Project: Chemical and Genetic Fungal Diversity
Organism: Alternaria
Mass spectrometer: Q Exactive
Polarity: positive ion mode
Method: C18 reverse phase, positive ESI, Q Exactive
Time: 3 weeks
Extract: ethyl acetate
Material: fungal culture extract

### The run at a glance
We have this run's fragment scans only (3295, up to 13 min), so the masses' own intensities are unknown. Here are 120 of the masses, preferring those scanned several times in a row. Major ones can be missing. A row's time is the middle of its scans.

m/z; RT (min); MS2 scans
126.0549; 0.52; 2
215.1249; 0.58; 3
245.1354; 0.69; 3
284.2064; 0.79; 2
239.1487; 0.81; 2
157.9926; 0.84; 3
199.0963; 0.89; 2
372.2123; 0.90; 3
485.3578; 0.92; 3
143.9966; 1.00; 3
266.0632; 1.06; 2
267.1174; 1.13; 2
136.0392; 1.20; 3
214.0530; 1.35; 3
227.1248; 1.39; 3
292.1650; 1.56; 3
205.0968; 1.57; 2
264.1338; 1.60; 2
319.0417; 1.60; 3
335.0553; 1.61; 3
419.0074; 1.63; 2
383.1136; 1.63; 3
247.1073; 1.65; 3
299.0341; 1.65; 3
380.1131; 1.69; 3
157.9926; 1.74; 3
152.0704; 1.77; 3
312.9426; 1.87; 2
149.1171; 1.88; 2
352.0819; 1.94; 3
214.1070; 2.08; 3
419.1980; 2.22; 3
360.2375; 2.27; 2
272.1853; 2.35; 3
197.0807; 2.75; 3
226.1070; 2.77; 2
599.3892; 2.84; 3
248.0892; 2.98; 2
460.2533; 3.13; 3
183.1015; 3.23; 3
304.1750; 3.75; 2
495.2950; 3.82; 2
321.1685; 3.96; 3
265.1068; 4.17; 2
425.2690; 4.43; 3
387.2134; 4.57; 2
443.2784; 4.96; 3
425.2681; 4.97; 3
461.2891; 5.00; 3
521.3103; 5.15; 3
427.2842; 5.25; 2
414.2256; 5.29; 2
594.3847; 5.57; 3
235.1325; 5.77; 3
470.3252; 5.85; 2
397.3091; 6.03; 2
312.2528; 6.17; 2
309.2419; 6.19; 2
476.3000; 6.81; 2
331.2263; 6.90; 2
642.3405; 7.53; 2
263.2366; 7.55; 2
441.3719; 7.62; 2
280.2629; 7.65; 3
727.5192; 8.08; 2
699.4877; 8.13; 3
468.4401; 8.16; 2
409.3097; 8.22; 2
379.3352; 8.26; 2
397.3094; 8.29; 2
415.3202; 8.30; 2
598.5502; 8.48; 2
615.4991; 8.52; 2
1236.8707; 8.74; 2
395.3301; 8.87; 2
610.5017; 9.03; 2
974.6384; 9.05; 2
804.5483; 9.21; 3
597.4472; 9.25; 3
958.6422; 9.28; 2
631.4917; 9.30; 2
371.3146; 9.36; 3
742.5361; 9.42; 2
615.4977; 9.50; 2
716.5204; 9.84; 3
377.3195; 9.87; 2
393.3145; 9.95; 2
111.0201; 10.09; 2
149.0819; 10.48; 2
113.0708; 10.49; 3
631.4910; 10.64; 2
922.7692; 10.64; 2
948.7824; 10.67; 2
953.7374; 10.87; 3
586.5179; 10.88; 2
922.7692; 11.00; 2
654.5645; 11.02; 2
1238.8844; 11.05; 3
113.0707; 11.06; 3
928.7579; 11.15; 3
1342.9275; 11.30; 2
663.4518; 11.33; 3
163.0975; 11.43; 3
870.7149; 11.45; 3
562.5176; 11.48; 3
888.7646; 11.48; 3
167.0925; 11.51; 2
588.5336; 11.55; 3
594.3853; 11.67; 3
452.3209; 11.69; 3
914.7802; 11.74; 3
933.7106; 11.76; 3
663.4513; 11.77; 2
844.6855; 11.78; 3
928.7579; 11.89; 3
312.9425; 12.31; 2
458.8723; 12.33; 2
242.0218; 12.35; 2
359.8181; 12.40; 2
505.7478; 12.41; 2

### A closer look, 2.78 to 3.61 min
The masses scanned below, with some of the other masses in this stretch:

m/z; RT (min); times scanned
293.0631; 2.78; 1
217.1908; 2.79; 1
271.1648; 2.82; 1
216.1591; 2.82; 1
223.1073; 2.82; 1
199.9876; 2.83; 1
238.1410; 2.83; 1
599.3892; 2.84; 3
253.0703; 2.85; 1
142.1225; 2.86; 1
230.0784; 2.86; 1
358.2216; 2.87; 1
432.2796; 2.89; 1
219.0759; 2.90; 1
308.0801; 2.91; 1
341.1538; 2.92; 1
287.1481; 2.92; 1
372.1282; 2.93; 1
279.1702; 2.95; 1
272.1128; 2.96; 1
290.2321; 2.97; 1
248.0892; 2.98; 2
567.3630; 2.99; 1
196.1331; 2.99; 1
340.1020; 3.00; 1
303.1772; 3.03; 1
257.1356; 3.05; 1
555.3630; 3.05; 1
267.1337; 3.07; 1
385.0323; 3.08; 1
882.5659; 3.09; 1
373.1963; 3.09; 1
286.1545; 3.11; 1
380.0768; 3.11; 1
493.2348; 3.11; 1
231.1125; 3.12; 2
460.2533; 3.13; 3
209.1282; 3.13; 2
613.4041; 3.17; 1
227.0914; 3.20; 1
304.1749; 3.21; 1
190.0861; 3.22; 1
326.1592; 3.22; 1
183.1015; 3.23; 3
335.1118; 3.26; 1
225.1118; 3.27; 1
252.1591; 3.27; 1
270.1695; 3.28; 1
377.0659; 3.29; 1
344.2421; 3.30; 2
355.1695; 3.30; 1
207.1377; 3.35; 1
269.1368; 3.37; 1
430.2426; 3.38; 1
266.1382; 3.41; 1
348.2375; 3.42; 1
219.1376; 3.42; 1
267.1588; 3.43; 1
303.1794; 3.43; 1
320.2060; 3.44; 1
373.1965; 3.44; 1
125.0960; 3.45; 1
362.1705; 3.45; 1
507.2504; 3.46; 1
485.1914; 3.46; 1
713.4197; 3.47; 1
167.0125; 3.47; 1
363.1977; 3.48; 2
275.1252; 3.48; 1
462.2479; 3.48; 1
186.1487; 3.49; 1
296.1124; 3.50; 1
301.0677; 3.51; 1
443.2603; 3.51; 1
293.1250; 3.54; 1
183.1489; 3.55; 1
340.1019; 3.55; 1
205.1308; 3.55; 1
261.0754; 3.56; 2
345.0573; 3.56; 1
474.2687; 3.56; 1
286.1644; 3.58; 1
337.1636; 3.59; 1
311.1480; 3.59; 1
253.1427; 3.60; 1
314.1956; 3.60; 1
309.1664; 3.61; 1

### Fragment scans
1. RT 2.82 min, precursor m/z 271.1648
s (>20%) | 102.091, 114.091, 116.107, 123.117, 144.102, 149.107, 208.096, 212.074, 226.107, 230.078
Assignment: Tentative composition C13H23N2O4+. This scan alone may not settle the call. Estimated probability 0.82.

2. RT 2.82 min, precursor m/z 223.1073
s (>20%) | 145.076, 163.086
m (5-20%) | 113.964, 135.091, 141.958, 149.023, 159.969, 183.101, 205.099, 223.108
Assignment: Fragment formulas: 183.101 C10H15O3+, 163.086 C9H11N2O+, 149.023 C8H5O3+, 145.076 C9H9N2+, 135.091 C8H11N2+. Likely formula C11H14N2O3 ([M+H]+, ion C11H15N2O3+). Estimated probability 0.74.

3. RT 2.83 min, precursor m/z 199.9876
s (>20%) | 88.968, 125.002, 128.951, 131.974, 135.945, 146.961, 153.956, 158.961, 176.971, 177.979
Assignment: Likely inorganic or metal-containing ion. Estimated probability 0.80.

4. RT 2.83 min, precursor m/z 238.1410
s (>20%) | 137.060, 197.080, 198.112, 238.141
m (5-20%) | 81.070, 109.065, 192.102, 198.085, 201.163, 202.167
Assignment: Composition C11H21NNaO3+; not identified further. Another ion of the same compound would help confirm this.

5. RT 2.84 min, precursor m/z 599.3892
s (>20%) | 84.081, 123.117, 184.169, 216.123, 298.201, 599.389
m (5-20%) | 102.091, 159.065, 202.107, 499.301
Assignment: Tentative composition C31H55N2O9+. Estimated probability 0.67.

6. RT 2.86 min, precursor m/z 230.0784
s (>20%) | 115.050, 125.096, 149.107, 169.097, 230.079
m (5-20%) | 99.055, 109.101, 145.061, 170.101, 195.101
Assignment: Composition C11H13NNaO3+; not identified further. Another ion of the same compound would help confirm this. Much of the strong signal is not assigned to this ion.

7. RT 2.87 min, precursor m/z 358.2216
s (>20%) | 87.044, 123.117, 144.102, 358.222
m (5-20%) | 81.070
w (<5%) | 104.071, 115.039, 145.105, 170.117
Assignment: Likely formula C18H31NO6 ([M+H]+, ion C18H32NO6+). Estimated probability 0.71.

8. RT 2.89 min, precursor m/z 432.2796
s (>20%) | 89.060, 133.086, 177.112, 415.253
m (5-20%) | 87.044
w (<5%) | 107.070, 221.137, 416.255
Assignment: [M+NH4]+ of C18H38O10, probably Nonaethylene glycol, OCCOCCOCCOCCOCCOCCOCCOCCOCCO. Estimated probability 0.88. Likely class: Organooxygen compounds.
Ranked candidates for C18H38O10 [M+NH4]+: 88% Nonaethylene glycol, OCCOCCOCCOCCOCCOCCOCCOCCOCCO | 12% something else

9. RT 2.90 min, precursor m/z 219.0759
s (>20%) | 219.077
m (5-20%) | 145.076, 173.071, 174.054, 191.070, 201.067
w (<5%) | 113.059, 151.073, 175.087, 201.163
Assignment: Peaks explained: 175.087 C10H11N2O+, 174.054 C10H8NO2+, 173.071 C10H9N2O+, 145.076 C9H9N2+. Likely formula C11H10N2O3 ([M+H]+, ion C11H11N2O3+).

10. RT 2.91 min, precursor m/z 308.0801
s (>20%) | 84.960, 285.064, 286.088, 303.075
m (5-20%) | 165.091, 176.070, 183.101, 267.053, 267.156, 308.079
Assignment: Unknown.

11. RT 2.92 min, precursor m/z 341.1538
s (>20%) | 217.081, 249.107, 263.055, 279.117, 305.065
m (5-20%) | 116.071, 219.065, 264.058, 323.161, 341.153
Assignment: Likely formula C11H22N6O5 ([M+Na]+, ion C11H22N6NaO5+). Estimated probability 0.73.
Ranked candidates for C11H22N6O5 [M+Na]+: 20% COCNc1nc(N(CO)COC)nc(N(CO)COC)n1 | 17% COCN(CO)c1nc(NCO)nc(N(COC)COC)n1 | 63% something else

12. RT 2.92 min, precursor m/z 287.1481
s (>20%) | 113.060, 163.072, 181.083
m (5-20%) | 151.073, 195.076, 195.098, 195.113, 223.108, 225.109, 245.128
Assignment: Tentative composition C14H23O6+. This scan alone may not settle the call. Much of the strong signal is not assigned to this ion.

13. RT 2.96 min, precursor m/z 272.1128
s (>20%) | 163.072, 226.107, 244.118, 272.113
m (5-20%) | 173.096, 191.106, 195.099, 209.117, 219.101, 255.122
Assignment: Tentative composition C12H18NO6+. This scan alone may not settle the call. Estimated probability 0.87.

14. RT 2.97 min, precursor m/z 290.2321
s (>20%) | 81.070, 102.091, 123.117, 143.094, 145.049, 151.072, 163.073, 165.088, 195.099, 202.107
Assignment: Tentative composition C15H32NO4+. This scan alone may not settle the call. Much of the strong signal is not assigned to this ion.

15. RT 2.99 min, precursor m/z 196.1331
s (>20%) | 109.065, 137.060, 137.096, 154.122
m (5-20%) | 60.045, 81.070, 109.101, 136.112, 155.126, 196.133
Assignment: Fragment formulas: 154.122 C9H16NO+, 137.096 C9H13O+. Composition C11H18NO2+; not identified further. Estimated probability 0.98.

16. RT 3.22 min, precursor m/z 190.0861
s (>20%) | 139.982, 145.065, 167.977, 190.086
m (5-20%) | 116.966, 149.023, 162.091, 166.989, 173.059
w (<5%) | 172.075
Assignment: Composition C11H12NO2+; not identified further.

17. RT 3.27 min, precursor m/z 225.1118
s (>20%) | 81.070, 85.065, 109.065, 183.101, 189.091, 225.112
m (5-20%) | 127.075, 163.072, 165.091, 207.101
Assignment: Assigned ions: 207.101 C12H15O3+, 189.091 C12H13O2+, 183.101 C10H15O3+, 109.065 C7H9O+, 85.065 C5H9O+, 81.070 C6H9+. Composition C12H17O4+; not identified further. Estimated probability 1.00.

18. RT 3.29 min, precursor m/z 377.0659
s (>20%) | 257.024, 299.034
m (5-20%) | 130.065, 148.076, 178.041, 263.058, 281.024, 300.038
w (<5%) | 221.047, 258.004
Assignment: Composition C15H19Cl2N2O5+; not identified further. Another ion of the same compound would help confirm this. Estimated probability 0.90.

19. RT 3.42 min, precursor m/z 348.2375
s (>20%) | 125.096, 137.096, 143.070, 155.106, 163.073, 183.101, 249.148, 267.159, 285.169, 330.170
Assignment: Composition C17H34NO6+; not identified further. Estimated probability 0.98.

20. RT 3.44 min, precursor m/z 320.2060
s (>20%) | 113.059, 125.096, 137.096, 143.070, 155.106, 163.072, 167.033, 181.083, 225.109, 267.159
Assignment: Tentative composition C15H30NO6+. Another ion of the same compound would help confirm this. Estimated probability 0.80.

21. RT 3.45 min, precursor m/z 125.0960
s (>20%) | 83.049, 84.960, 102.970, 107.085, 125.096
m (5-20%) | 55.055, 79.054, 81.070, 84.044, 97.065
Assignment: Mass differences fit H2O to 107.085, C2H4 to 97.065, C3H6 to 83.049, C2H6O to 79.054. Low-mass fragments fit 107.085 C8H11+, 97.065 C6H9O+, 83.049 C5H7O+, 81.070 C6H9+, 79.054 C6H7+.

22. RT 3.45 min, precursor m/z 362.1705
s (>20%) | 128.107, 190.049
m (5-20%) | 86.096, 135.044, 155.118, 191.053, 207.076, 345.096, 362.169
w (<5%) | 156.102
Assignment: Tentative composition C18H24N3O5+. Estimated probability 0.51.

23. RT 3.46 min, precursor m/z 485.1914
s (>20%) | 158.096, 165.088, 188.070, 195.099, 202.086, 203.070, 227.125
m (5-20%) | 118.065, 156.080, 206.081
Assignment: Assigned product ions: 203.070 C12H11O3+, 202.086 C12H12NO2+, 188.070 C11H10NO2+, 158.096 C11H12N+, 156.080 C11H10N+, 118.065 C8H8N+. Tentative composition C25H29N2O8+.

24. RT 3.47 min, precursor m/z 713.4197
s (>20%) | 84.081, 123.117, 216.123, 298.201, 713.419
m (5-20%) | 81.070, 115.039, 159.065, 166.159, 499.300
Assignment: Tentative composition C36H61N2O12+. Estimated probability 0.67.

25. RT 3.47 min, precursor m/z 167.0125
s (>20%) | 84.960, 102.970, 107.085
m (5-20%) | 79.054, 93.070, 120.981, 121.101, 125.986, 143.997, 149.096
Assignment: Probably not a sample metabolite as such: calcium adduct ion, CaC5H7N2O2+. Estimated probability 0.54.

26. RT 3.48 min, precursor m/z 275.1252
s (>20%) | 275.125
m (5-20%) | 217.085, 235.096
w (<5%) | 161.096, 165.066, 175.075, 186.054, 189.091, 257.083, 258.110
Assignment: Composition C14H20NaO4+; not identified further. Another ion of the same compound would help confirm this.

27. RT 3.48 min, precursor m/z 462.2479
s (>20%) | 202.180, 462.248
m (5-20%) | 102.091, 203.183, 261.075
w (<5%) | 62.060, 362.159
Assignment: Candidate ion formulas, none certain: C25H36NO7+, score 0.89. Low-mass fragments fit 102.091 C5H12NO+.

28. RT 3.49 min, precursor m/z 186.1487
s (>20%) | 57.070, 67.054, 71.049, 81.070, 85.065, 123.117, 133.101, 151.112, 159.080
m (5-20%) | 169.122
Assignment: Assigned ions: 85.065 C5H9O+, 81.070 C6H9+. Likely formula C10H19NO2 ([M+H]+, ion C10H20NO2+). Estimated probability 0.77.
Ranked candidates for C10H19NO2 [M+H]+: 14% Atagabalin, CC1CC(CN)(CC(=O)O)CC1C | 10% 9-oxodecanamide, CC(=O)CCCCCCCC(N)=O | 5% 10-aminodec-4-enoic acid, NCCCCCC=CCCC(=O)O | 71% something else

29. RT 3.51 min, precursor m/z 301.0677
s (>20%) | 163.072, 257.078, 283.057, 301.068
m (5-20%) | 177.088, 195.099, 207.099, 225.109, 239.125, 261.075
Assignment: Likely formula C14H14O6 ([M+Na]+, ion C14H14NaO6+).

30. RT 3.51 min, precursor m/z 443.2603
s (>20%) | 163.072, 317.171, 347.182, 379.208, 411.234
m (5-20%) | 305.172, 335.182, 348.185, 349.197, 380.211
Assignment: Mass differences fit CH4O to 411.234.

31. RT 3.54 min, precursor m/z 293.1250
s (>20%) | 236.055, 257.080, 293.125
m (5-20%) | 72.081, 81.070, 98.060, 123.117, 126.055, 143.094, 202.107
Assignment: Low-mass fragments fit 126.055 C6H8NO2+, 123.117 C9H15+, 98.060 C5H8NO+, 81.070 C6H9+, 72.081 C4H10N+.

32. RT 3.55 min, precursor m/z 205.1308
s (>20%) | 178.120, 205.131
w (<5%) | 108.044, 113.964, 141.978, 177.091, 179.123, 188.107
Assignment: Composition C10H18N2NaO+; not identified further. Estimated probability 0.94.

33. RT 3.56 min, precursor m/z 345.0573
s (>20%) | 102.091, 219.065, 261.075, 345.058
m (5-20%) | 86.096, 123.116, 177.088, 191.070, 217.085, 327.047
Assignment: Mass differences fit H2O to 327.047. Low-mass fragments fit 123.116 C9H15+, 102.091 C5H12NO+, 86.096 C5H12N+.

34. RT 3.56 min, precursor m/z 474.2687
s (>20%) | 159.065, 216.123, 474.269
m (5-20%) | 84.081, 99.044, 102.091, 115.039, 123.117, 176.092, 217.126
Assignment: Tentative composition C23H40NO9+. This scan alone may not settle the call. Estimated probability 0.74.

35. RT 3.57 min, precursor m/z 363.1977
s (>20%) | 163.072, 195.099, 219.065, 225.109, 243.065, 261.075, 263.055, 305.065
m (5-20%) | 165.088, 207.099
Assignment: Tentative composition C13H27N6O6+. This scan alone may not settle the call.

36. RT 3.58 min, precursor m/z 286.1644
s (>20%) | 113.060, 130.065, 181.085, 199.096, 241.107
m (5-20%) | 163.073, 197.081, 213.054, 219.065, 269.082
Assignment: Fragments: 241.107 C12H17O5+, 199.096 C10H15O4+, 113.060 C6H9O2+. Tentative composition C14H24NO5+. Estimated probability 0.78.

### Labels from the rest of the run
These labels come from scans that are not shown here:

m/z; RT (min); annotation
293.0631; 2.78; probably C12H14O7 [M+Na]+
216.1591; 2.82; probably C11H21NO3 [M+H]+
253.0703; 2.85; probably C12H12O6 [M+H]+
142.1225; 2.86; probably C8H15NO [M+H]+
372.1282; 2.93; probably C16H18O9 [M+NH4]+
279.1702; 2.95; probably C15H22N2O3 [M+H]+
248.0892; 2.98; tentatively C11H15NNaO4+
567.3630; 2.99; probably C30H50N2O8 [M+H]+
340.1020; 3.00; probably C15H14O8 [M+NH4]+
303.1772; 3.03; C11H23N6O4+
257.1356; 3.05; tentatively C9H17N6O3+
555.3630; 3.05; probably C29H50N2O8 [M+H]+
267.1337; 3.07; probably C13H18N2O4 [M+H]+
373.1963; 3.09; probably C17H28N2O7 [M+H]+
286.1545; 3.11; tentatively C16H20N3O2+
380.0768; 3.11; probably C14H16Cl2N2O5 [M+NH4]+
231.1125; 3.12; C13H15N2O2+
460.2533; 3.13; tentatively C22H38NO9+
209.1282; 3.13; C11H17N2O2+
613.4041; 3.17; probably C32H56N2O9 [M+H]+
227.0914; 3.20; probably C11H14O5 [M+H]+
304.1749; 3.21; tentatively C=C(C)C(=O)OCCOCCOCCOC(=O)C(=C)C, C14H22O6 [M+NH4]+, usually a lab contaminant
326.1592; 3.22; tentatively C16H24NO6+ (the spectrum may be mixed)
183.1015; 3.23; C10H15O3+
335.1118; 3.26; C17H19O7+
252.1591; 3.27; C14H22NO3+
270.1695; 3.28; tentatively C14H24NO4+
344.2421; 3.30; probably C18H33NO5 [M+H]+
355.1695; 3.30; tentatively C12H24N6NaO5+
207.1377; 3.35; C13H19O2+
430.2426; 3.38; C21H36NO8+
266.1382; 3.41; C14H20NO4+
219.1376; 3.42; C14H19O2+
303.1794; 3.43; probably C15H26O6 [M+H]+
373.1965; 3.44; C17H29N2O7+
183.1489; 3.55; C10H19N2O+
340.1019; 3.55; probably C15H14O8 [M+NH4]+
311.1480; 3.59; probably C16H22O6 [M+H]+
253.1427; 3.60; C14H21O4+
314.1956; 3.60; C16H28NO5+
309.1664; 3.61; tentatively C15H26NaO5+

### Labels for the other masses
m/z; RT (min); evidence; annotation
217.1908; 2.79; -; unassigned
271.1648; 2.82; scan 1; tentatively C13H23N2O4+
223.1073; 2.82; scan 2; probably C11H14N2O3 [M+H]+
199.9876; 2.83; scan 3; probably an inorganic or metal-containing ion
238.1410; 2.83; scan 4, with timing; probably [M+Na]+ of the molecule that gives 216.1591 (C11H21NO3)
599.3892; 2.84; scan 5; tentatively C31H55N2O9+
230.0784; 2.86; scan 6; probably C11H13NNaO3+ (the spectrum may be mixed)
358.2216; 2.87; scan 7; probably C18H31NO6 [M+H]+
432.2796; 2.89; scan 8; likely Nonaethylene glycol, C18H38O10 [M+NH4]+, usually a lab contaminant
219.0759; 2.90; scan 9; probably C11H10N2O3 [M+H]+
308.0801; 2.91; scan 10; unassigned
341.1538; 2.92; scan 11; probably C11H22N6O5 [M+Na]+
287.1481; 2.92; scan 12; tentatively C14H23O6+ (the spectrum may be mixed)
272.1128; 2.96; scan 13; tentatively C12H18NO6+
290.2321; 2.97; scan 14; tentatively C15H32NO4+ (the spectrum may be mixed)
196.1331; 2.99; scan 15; C11H18NO2+
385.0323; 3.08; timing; probably [M+Na]+ of the molecule that gives 380.0768 (C14H16Cl2N2O5)
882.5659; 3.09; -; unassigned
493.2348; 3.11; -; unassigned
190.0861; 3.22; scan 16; probably C11H12NO2+
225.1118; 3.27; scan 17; C12H17O4+
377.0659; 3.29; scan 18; probably C15H19Cl2N2O5+
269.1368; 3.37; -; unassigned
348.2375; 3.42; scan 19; C17H34NO6+
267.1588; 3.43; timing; probably [M+H-2H2O]+ of the molecule that gives 303.1794 (C15H26O6)
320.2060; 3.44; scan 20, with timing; probably [M+NH4]+ of the molecule that gives 303.1794 (C15H26O6)
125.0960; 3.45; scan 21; unassigned
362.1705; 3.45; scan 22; tentatively C18H24N3O5+
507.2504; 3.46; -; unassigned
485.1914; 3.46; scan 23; tentatively C25H29N2O8+
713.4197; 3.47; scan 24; tentatively C36H61N2O12+
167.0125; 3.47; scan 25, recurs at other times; probably a calcium adduct ion (perhaps background, or a peak's tail)
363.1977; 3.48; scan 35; tentatively C13H27N6O6+
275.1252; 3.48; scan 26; probably C14H20NaO4+
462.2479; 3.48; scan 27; unassigned
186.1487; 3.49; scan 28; probably C10H19NO2 [M+H]+
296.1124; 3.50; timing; probably [M+NH4]+ of the molecule that gives 301.0677 (C14H14O6)
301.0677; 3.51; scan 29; probably C14H14O6 [M+Na]+
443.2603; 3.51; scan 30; unassigned
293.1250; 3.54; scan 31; unassigned
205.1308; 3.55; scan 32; C10H18N2NaO+
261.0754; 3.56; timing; probably [M+H-H2O]+ of the molecule that gives 301.0677 (C14H14O6)
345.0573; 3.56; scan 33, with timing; probably [M+Na]+ of the molecule that gives 340.1019 (C15H14O8)
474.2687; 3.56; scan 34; tentatively C23H40NO9+
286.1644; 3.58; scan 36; tentatively C14H24NO5+
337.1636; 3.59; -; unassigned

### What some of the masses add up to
- At 2.82 min, 2 masses probably come from one molecule, C11H21NO3: 216.1591 [M+H]+ and 238.1410 [M+Na]+.
- At 3.11 min, 2 masses probably come from one molecule, C14H16Cl2N2O5: 380.0768 [M+NH4]+ and 385.0323 [M+Na]+.
- At 3.43 min, 3 masses probably come from one molecule, C15H26O6: 303.1794 [M+H]+, 320.2060 [M+NH4]+ and 267.1588 [M+H-2H2O]+.
- At 3.51 min, 3 masses probably come from one molecule, C14H14O6: 301.0677 [M+Na]+, 296.1124 [M+NH4]+ and 261.0754 [M+H-H2O]+.
- At 3.55 min, 2 masses probably come from one molecule, C15H14O8: 340.1019 [M+NH4]+ and 345.0573 [M+Na]+.